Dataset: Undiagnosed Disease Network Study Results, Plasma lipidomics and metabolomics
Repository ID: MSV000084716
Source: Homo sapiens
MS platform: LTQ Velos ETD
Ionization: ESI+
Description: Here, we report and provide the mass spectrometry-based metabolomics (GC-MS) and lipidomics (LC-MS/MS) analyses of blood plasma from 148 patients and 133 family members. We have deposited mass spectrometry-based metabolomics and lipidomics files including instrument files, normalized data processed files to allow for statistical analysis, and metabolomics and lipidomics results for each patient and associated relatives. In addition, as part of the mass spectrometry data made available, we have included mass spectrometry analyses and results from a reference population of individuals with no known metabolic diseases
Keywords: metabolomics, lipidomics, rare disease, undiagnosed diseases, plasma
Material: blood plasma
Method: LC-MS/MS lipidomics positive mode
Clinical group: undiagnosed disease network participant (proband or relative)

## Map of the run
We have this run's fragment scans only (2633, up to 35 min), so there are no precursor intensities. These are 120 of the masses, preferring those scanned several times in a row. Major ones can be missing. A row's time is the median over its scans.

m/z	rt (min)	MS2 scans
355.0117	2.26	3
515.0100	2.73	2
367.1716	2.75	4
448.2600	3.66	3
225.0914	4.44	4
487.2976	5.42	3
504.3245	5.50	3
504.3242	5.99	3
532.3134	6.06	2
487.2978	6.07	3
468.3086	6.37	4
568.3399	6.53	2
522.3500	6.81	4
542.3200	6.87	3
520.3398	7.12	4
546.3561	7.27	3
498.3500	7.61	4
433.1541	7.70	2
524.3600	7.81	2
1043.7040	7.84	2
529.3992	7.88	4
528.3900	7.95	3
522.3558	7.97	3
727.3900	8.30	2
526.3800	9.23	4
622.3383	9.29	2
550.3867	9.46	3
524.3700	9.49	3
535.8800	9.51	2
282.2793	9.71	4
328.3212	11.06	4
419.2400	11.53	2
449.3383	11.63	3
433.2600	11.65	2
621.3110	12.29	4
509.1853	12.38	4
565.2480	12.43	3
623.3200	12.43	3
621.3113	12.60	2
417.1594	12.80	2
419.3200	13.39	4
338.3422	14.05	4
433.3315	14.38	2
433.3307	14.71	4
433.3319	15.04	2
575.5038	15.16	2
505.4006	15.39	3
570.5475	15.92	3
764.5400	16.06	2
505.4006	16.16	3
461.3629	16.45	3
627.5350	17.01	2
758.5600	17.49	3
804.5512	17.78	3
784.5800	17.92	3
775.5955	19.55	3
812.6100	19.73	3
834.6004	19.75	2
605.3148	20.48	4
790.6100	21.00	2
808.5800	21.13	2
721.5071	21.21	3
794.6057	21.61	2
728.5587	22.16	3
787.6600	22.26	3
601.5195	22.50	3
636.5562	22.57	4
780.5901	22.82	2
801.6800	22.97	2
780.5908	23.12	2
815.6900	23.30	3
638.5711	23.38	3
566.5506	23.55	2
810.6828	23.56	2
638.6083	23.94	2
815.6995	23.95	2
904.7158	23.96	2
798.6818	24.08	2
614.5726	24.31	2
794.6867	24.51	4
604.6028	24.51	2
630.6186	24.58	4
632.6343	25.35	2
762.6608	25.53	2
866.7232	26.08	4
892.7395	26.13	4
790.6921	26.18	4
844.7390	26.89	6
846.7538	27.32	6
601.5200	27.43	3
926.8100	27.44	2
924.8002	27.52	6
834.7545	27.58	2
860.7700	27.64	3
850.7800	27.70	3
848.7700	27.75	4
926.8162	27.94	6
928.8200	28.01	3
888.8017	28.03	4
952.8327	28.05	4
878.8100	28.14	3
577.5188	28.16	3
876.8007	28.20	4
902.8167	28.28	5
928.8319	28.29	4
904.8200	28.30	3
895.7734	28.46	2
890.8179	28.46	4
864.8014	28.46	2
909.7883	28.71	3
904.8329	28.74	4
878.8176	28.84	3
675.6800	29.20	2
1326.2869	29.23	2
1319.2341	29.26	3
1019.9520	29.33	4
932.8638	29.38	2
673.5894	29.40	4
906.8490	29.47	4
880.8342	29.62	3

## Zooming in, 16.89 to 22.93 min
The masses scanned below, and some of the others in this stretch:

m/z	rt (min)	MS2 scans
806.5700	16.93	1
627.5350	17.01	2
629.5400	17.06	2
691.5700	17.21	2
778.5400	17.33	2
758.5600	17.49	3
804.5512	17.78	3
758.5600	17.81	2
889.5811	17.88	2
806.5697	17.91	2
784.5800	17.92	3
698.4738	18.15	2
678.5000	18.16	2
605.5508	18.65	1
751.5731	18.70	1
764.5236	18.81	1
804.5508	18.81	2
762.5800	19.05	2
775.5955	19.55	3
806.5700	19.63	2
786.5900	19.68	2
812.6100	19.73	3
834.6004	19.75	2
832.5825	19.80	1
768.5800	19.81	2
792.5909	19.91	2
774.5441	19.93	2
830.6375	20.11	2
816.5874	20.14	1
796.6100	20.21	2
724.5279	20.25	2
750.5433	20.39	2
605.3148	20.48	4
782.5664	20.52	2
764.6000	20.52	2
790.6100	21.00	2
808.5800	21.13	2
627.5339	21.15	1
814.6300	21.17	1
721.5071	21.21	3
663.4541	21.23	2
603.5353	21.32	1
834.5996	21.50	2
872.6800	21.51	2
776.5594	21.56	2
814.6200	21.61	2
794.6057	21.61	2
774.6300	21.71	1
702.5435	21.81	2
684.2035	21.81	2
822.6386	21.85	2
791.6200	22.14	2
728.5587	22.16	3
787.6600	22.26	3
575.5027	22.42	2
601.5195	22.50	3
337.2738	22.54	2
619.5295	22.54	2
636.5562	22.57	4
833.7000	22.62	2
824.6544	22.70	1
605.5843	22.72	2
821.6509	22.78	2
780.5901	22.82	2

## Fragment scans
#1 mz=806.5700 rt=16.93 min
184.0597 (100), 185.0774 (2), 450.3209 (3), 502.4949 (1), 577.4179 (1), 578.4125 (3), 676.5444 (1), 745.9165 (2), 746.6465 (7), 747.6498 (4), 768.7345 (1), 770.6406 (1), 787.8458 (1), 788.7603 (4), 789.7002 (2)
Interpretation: Ion C46H81NO8P+, likely [M+H]+ of C46H80NO8P; structure open. (p = 0.76). Likely class: Glycerophospholipids. A better scan would help confirm this.
Peak formulas, by exact mass:
  184.0597 = C8H10NO4+

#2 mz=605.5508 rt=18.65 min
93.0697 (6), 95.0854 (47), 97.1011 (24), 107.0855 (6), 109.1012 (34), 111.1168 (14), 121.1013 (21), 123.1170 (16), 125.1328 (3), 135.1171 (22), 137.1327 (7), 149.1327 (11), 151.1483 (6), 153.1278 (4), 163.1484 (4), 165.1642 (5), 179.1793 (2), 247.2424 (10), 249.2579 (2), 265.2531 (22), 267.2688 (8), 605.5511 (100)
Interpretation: Composition C39H73O4+; not identified further. (p = 1.00). Likely class: Glycerolipids.
Peak formulas, by exact mass:
  93.0697 = C7H9+
  95.0854 = C7H11+
  97.1011 = C7H13+
  107.0855 = C8H11+
  109.1012 = C8H13+
  111.1168 = C8H15+
  121.1013 = C9H13+
  123.1170 = C9H15+
  125.1328 = C9H17+
  135.1171 = C10H15+
  137.1327 = C10H17+
  149.1327 = C11H17+
  151.1483 = C11H19+
  153.1278 = C10H17O+
  163.1484 = C12H19+
  165.1642 = C12H21+
  247.2424 = C18H31+
  249.2579 = C18H33+
  265.2531 = C18H33O+
  267.2688 = C18H35O+
  605.5511 = C39H73O4+ precursor

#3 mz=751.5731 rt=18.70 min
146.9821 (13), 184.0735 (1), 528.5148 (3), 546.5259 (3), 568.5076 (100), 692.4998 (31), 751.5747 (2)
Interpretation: [M+Na]+ of SM 36:2;O2, C41H81N2O6P. (p = 0.99).
Peak formulas, by exact mass:
  146.9821 = C2H5NaO4P+
  692.4998 = C38H72NNaO6P+ loss of C3H9N
  751.5747 = C41H81N2NaO6P+ precursor

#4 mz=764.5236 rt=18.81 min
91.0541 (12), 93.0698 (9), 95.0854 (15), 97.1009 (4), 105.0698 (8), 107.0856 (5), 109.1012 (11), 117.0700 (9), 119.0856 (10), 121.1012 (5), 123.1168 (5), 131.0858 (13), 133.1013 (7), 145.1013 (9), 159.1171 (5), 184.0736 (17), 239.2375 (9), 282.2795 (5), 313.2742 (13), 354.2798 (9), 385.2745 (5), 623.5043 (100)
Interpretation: Composition C43H75NO8P+; not identified further. (p = 1.00). Likely class: Glycerophospholipids.
Peak formulas, by exact mass:
  91.0541 = C7H7+
  93.0698 = C7H9+
  95.0854 = C7H11+
  97.1009 = C7H13+
  105.0698 = C8H9+
  107.0856 = C8H11+
  109.1012 = C8H13+
  117.0700 = C9H9+
  119.0856 = C9H11+
  121.1012 = C9H13+
  123.1168 = C9H15+
  131.0858 = C10H11+
  133.1013 = C10H13+
  145.1013 = C11H13+
  159.1171 = C12H15+
  184.0736 = C5H15NO4P+
  239.2375 = C16H31O+
  282.2795 = C18H36NO+
  313.2742 = C19H37O3+
  354.2798 = C24H36NO+
  385.2745 = C25H37O3+
  623.5043 = C41H67O4+

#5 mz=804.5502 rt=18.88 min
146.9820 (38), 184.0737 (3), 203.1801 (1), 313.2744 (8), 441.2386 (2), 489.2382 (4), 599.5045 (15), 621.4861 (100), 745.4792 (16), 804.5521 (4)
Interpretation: Ion C44H80NNaO8P+, likely [M+Na]+ of C44H80NO8P; structure open. (p = 0.95). Likely class: Glycerophospholipids.
Peak formulas, by exact mass:
  146.9820 = C2H5NaO4P+
  313.2744 = C19H37O3+
  489.2382 = C25H39NaO6P+
  599.5045 = C39H67O4+
  745.4792 = C41H71NaO8P+ loss of C3H9N
  804.5521 = C44H80NNaO8P+ precursor

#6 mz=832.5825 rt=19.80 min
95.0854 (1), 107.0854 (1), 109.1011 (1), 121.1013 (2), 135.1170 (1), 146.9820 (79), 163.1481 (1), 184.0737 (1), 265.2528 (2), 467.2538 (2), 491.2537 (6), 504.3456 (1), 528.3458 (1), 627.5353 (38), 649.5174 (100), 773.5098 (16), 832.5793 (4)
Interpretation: Ion C46H84NNaO8P+, likely [M+Na]+ of C46H84NO8P; structure open. (p = 0.94). Likely class: Glycerophospholipids.
Peak formulas, by exact mass:
  146.9820 = C2H5NaO4P+
  491.2537 = C25H41NaO6P+
  773.5098 = C43H75NaO8P+ loss of C3H9N
  832.5793 = C46H84NNaO8P+ precursor

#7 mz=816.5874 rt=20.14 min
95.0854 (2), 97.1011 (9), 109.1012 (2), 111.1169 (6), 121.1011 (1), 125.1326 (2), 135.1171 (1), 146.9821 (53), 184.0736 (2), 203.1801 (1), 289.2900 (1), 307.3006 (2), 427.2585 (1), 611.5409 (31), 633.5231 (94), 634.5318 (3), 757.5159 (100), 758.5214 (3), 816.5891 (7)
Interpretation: Ion C46H84NNaO7P+, likely [M+Na]+ of C46H84NO7P; structure open. (p = 0.95). Likely class: Glycerophospholipids.
Peak formulas, by exact mass:
  97.1011 = C7H13+
  111.1169 = C8H15+
  146.9821 = C2H5NaO4P+
  611.5409 = C41H71O3+
  757.5159 = C43H75NaO7P+ loss of C3H9N
  816.5891 = C46H84NNaO7P+ precursor

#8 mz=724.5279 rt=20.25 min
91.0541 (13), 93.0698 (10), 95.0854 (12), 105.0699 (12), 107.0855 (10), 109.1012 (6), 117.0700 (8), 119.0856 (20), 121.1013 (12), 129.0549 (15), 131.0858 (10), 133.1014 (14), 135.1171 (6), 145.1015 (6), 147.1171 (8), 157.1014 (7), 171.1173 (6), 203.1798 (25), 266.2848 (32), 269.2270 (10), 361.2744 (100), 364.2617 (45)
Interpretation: Composition C41H75NO7P+; not identified further. (p = 1.00). Likely class: Glycerophospholipids.
Peak formulas, by exact mass:
  91.0541 = C7H7+
  93.0698 = C7H9+
  95.0854 = C7H11+
  105.0699 = C8H9+
  107.0855 = C8H11+
  109.1012 = C8H13+
  117.0700 = C9H9+
  119.0856 = C9H11+
  121.1013 = C9H13+
  129.0549 = C6H9O3+
  131.0858 = C10H11+
  133.1014 = C10H13+
  135.1171 = C10H15+
  145.1015 = C11H13+
  147.1171 = C11H15+
  157.1014 = C12H13+
  171.1173 = C13H15+
  203.1798 = C15H23+
  266.2848 = C18H36N+
  269.2270 = C20H29+
  361.2744 = C23H37O3+
  364.2617 = C18H39NO4P+

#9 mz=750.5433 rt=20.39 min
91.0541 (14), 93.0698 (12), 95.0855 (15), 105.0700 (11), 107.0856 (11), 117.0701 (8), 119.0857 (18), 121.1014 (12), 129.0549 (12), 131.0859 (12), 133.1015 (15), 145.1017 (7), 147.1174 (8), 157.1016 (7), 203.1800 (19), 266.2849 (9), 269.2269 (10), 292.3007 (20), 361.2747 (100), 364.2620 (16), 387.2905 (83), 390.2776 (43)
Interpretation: Composition C43H77NO7P+; not identified further. (p = 1.00). Likely class: Glycerophospholipids.
Peak formulas, by exact mass:
  91.0541 = C7H7+
  93.0698 = C7H9+
  95.0855 = C7H11+
  105.0700 = C8H9+
  107.0856 = C8H11+
  117.0701 = C9H9+
  119.0857 = C9H11+
  121.1014 = C9H13+
  129.0549 = C6H9O3+
  131.0859 = C10H11+
  133.1015 = C10H13+
  145.1017 = C11H13+
  147.1174 = C11H15+
  157.1016 = C12H13+
  203.1800 = C15H23+
  266.2849 = C18H36N+
  269.2269 = C20H29+
  292.3007 = C20H38N+
  361.2747 = C23H37O3+
  364.2620 = C18H39NO4P+
  387.2905 = C25H39O3+
  390.2776 = C20H41NO4P+

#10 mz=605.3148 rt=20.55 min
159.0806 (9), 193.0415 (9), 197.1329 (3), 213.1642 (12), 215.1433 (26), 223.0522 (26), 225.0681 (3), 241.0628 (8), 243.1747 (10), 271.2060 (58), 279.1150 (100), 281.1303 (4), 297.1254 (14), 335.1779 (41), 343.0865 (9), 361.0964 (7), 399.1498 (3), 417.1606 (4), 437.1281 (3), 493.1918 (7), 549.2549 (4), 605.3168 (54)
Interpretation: C33H50O6P2, seen as [M+H]+. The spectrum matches Bis (2,4-di-tert-butylphenyl) pentaerythritol diphosphite, CC(C)(C)c1ccc(OP2OCC3(CO2)COP(Oc2ccc(C(C)(C)C)cc2C(C)(C)C)OC3)c(C(C)(C)C)c1 (MSI level 2).
Peak formulas, by exact mass:
  159.0806 = C11H11O+
  213.1642 = C16H21+
  215.1433 = C15H19O+
  223.0522 = C11H12O3P+
  243.1747 = C17H23O+
  271.2060 = C19H27O+
  279.1150 = C15H20O3P+
  335.1779 = C19H28O3P+
  605.3168 = C33H51O6P2+ precursor

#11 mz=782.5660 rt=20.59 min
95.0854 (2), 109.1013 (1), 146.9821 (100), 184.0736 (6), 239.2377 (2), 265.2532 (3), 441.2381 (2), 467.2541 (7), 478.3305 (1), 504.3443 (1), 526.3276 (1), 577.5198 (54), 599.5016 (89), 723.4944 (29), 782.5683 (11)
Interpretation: [M+Na]+ of PC 34:1, C42H82NO8P. (p = 0.97).
Peak formulas, by exact mass:
  146.9821 = C2H5NaO4P+
  467.2541 = C23H41NaO6P+
  577.5198 = C37H69O4+
  723.4944 = C39H73NaO8P+ loss of C3H9N
  782.5683 = C42H82NNaO8P+ precursor

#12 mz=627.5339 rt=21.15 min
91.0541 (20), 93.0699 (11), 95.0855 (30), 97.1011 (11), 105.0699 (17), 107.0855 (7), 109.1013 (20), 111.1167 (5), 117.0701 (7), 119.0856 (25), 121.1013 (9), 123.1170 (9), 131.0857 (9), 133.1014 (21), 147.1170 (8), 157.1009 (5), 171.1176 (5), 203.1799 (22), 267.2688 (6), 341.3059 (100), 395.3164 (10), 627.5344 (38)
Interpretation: Ion C41H71O4+, likely [M+H-H2O]+ of C41H72O5; structure open. (p = 0.95). Likely class: Glycerolipids.
Peak formulas, by exact mass:
  91.0541 = C7H7+
  93.0699 = C7H9+
  95.0855 = C7H11+
  97.1011 = C7H13+
  105.0699 = C8H9+
  107.0855 = C8H11+
  109.1013 = C8H13+
  111.1167 = C8H15+
  117.0701 = C9H9+
  119.0856 = C9H11+
  121.1013 = C9H13+
  123.1170 = C9H15+
  131.0857 = C10H11+
  133.1014 = C10H13+
  147.1170 = C11H15+
  157.1009 = C12H13+
  171.1176 = C13H15+
  203.1799 = C15H23+
  267.2688 = C18H35O+
  341.3059 = C21H41O3+
  395.3164 = C24H43O4+
  627.5344 = C41H71O4+ precursor

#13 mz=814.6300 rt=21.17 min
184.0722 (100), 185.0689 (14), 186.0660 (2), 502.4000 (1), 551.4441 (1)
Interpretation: [M+H]+ of PC 38:2, C46H88NO8P (rule-based lipid annotation).
Peak formulas, by exact mass:
  185.0689 = C8H11NO4+•

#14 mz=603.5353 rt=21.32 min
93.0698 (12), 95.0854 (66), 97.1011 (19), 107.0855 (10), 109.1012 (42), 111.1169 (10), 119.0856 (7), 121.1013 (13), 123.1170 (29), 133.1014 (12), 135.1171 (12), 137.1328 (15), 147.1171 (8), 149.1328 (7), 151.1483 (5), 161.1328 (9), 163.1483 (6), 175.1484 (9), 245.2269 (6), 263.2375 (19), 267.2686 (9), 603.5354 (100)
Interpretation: Ion C39H71O4+, likely [M+H-H2O]+ of C39H72O5; structure open. (p = 0.92). Likely class: Glycerolipids.
Peak formulas, by exact mass:
  93.0698 = C7H9+
  95.0854 = C7H11+
  97.1011 = C7H13+
  107.0855 = C8H11+
  109.1012 = C8H13+
  111.1169 = C8H15+
  119.0856 = C9H11+
  121.1013 = C9H13+
  123.1170 = C9H15+
  133.1014 = C10H13+
  135.1171 = C10H15+
  137.1328 = C10H17+
  147.1171 = C11H15+
  149.1328 = C11H17+
  151.1483 = C11H19+
  161.1328 = C12H17+
  163.1483 = C12H19+
  175.1484 = C13H19+
  245.2269 = C18H29+
  263.2375 = C18H31O+
  267.2686 = C18H35O+
  603.5354 = C39H71O4+ precursor

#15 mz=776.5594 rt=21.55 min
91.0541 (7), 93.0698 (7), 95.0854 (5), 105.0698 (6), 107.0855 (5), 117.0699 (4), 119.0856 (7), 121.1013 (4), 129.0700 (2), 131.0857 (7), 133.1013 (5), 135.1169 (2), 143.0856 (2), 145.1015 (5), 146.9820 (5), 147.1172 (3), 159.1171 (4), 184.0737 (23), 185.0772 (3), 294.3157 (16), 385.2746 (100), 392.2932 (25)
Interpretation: Composition C45H79NO7P+; not identified further. (p = 1.00). Likely class: Glycerophospholipids.
Peak formulas, by exact mass:
  91.0541 = C7H7+
  93.0698 = C7H9+
  95.0854 = C7H11+
  105.0698 = C8H9+
  107.0855 = C8H11+
  117.0699 = C9H9+
  119.0856 = C9H11+
  121.1013 = C9H13+
  131.0857 = C10H11+
  133.1013 = C10H13+
  145.1015 = C11H13+
  184.0737 = C5H15NO4P+
  294.3157 = C20H40N+
  385.2746 = C25H37O3+
  392.2932 = C20H43NO4P+

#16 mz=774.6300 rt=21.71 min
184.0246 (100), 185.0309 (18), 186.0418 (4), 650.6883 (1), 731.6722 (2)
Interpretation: Best ion formula, uncertain: C44H87NO7P+. What was isolated is the M+2 isotope of that ion.

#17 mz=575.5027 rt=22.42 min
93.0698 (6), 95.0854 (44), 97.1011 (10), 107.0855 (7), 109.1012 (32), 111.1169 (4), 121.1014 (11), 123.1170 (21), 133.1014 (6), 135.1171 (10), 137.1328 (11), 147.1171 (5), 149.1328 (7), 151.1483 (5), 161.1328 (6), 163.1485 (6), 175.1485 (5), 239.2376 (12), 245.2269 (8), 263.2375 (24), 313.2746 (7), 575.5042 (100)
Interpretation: Composition C37H67O4+; not identified further. (p = 0.99). Likely class: Glycerolipids.
Peak formulas, by exact mass:
  93.0698 = C7H9+
  95.0854 = C7H11+
  97.1011 = C7H13+
  107.0855 = C8H11+
  109.1012 = C8H13+
  111.1169 = C8H15+
  121.1014 = C9H13+
  123.1170 = C9H15+
  133.1014 = C10H13+
  135.1171 = C10H15+
  137.1328 = C10H17+
  147.1171 = C11H15+
  149.1328 = C11H17+
  151.1483 = C11H19+
  161.1328 = C12H17+
  163.1485 = C12H19+
  175.1485 = C13H19+
  239.2376 = C16H31O+
  245.2269 = C18H29+
  263.2375 = C18H31O+
  313.2746 = C19H37O3+
  575.5042 = C37H67O4+ precursor

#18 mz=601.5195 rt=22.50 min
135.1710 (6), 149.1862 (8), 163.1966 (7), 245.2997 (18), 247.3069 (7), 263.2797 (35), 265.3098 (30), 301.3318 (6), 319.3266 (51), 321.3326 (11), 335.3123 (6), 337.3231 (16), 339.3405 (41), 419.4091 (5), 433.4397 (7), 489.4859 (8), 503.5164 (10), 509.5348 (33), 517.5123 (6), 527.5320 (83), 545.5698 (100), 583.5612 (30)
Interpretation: Best ion formula, uncertain: C39H69O4+. A better scan would help confirm this.

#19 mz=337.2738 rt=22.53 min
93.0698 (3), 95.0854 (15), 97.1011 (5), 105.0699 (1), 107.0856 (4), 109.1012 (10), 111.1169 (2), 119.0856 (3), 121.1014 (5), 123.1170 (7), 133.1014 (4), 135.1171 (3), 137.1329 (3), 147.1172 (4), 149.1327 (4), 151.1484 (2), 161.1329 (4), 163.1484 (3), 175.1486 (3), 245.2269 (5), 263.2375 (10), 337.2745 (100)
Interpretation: Composition C21H37O3+; not identified further. (p = 1.00).
Peak formulas, by exact mass:
  93.0698 = C7H9+
  95.0854 = C7H11+
  97.1011 = C7H13+
  105.0699 = C8H9+
  107.0856 = C8H11+
  109.1012 = C8H13+
  111.1169 = C8H15+
  119.0856 = C9H11+
  121.1014 = C9H13+
  123.1170 = C9H15+
  133.1014 = C10H13+
  135.1171 = C10H15+
  137.1329 = C10H17+
  147.1172 = C11H15+
  149.1327 = C11H17+
  151.1484 = C11H19+
  161.1329 = C12H17+
  163.1484 = C12H19+
  175.1486 = C13H19+
  245.2269 = C18H29+ loss of C3H8O3
  263.2375 = C18H31O+ loss of C3H6O2
  337.2745 = C21H37O3+ precursor

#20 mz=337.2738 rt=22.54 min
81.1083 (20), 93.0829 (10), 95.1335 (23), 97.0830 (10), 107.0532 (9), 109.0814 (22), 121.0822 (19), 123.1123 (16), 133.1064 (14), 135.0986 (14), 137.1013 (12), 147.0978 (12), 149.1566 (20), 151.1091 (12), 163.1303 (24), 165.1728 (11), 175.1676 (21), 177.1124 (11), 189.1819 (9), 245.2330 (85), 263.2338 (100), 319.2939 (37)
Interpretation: Best ion formula, uncertain: C21H37O3+.

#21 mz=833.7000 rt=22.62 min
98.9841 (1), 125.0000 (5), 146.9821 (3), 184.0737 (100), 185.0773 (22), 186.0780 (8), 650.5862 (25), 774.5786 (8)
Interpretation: Best ion formula, uncertain: C47H96N2O7P+. What was isolated is the M+2 isotope of that ion. (p = 0.79)

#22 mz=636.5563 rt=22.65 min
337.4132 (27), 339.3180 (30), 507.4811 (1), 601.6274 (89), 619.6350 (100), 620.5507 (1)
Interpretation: Likely inorganic or metal-containing ion. A better scan would help confirm this. (p = 0.78)

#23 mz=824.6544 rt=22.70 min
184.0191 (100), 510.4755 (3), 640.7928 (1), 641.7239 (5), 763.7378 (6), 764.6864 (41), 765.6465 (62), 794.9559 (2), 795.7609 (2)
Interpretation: Best ion formula, uncertain: C48H91NO7P+. A better scan would help confirm this. Some main peaks are unassigned, so the spectrum may be mixed.

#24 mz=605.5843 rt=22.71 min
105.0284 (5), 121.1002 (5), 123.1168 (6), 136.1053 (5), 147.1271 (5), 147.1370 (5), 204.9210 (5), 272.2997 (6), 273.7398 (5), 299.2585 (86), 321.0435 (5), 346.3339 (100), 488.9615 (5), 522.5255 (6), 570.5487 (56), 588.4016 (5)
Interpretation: Mass differences fit H2O + NH3 to 570.5487. Fragments with one fitting formula: 123.1168 C9H15+. No formula scored well. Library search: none.

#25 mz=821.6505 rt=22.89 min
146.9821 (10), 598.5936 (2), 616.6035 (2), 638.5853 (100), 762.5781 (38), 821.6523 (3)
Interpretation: Ion C46H91N2NaO6P+, likely [M+Na]+ of C46H91N2O6P; structure open. (p = 0.99). Likely class: Sphingolipids.
Peak formulas, by exact mass:
  146.9821 = C2H5NaO4P+
  762.5781 = C43H82NNaO6P+ loss of C3H9N
  821.6523 = C46H91N2NaO6P+ precursor

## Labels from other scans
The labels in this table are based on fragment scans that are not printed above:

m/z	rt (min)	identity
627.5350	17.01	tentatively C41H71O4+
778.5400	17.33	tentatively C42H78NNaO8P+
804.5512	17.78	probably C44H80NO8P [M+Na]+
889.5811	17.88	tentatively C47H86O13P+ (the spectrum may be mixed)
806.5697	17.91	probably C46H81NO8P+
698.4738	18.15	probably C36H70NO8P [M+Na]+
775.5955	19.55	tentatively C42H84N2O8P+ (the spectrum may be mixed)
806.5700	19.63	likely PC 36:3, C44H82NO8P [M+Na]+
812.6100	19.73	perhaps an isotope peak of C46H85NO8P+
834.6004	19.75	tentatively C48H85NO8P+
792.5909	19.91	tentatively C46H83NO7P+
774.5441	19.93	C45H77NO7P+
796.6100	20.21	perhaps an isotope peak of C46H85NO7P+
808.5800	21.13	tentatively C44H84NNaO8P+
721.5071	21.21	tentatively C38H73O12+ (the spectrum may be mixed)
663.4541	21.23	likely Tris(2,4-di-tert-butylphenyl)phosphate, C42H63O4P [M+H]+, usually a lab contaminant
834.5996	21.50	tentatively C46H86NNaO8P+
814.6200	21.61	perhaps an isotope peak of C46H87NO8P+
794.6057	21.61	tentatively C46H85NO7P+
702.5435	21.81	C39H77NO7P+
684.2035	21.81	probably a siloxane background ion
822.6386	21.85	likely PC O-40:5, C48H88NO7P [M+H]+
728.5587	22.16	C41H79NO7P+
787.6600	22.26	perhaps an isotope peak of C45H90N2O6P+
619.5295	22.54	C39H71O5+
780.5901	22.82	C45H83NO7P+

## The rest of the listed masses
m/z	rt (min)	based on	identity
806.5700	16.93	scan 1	probably C46H80NO8P [M+H]+
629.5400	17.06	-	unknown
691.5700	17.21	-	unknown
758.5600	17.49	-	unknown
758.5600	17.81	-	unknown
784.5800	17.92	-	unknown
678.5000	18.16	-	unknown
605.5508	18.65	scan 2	C39H73O4+
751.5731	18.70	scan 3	SM 36:2;O2, C41H81N2O6P [M+Na]+
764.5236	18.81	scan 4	C43H75NO8P+
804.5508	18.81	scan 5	probably C44H80NO8P [M+Na]+
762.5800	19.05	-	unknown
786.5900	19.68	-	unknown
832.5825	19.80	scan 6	probably C46H84NO8P [M+Na]+
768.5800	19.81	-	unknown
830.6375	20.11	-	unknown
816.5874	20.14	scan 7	probably C46H84NO7P [M+Na]+
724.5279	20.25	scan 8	C41H75NO7P+
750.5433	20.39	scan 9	C43H77NO7P+
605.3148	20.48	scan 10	putatively Bis (2,4-di-tert-butylphenyl) pentaerythritol diphosphite, C33H50O6P2 [M+H]+, usually a lab contaminant
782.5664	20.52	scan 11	PC 34:1, C42H82NO8P [M+Na]+
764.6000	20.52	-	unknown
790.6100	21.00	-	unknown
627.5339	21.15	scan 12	probably C41H72O5 [M+H-H2O]+
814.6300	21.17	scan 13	PC 38:2, C46H88NO8P [M+H]+
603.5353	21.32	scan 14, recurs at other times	probably C39H72O5 [M+H-H2O]+ (perhaps background, or a peak's tail)
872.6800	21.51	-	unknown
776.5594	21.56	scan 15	C45H79NO7P+
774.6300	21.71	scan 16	perhaps an isotope peak of C44H87NO7P+
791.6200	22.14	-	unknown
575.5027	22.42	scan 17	C37H67O4+
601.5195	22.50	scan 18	tentatively C39H69O4+
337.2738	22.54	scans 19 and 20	C21H37O3+
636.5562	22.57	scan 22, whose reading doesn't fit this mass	unknown
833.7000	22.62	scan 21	perhaps an isotope peak of C47H96N2O7P+
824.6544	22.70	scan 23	tentatively C48H91NO7P+ (the spectrum may be mixed)
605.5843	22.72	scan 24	unknown
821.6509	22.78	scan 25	probably C46H91N2O6P [M+Na]+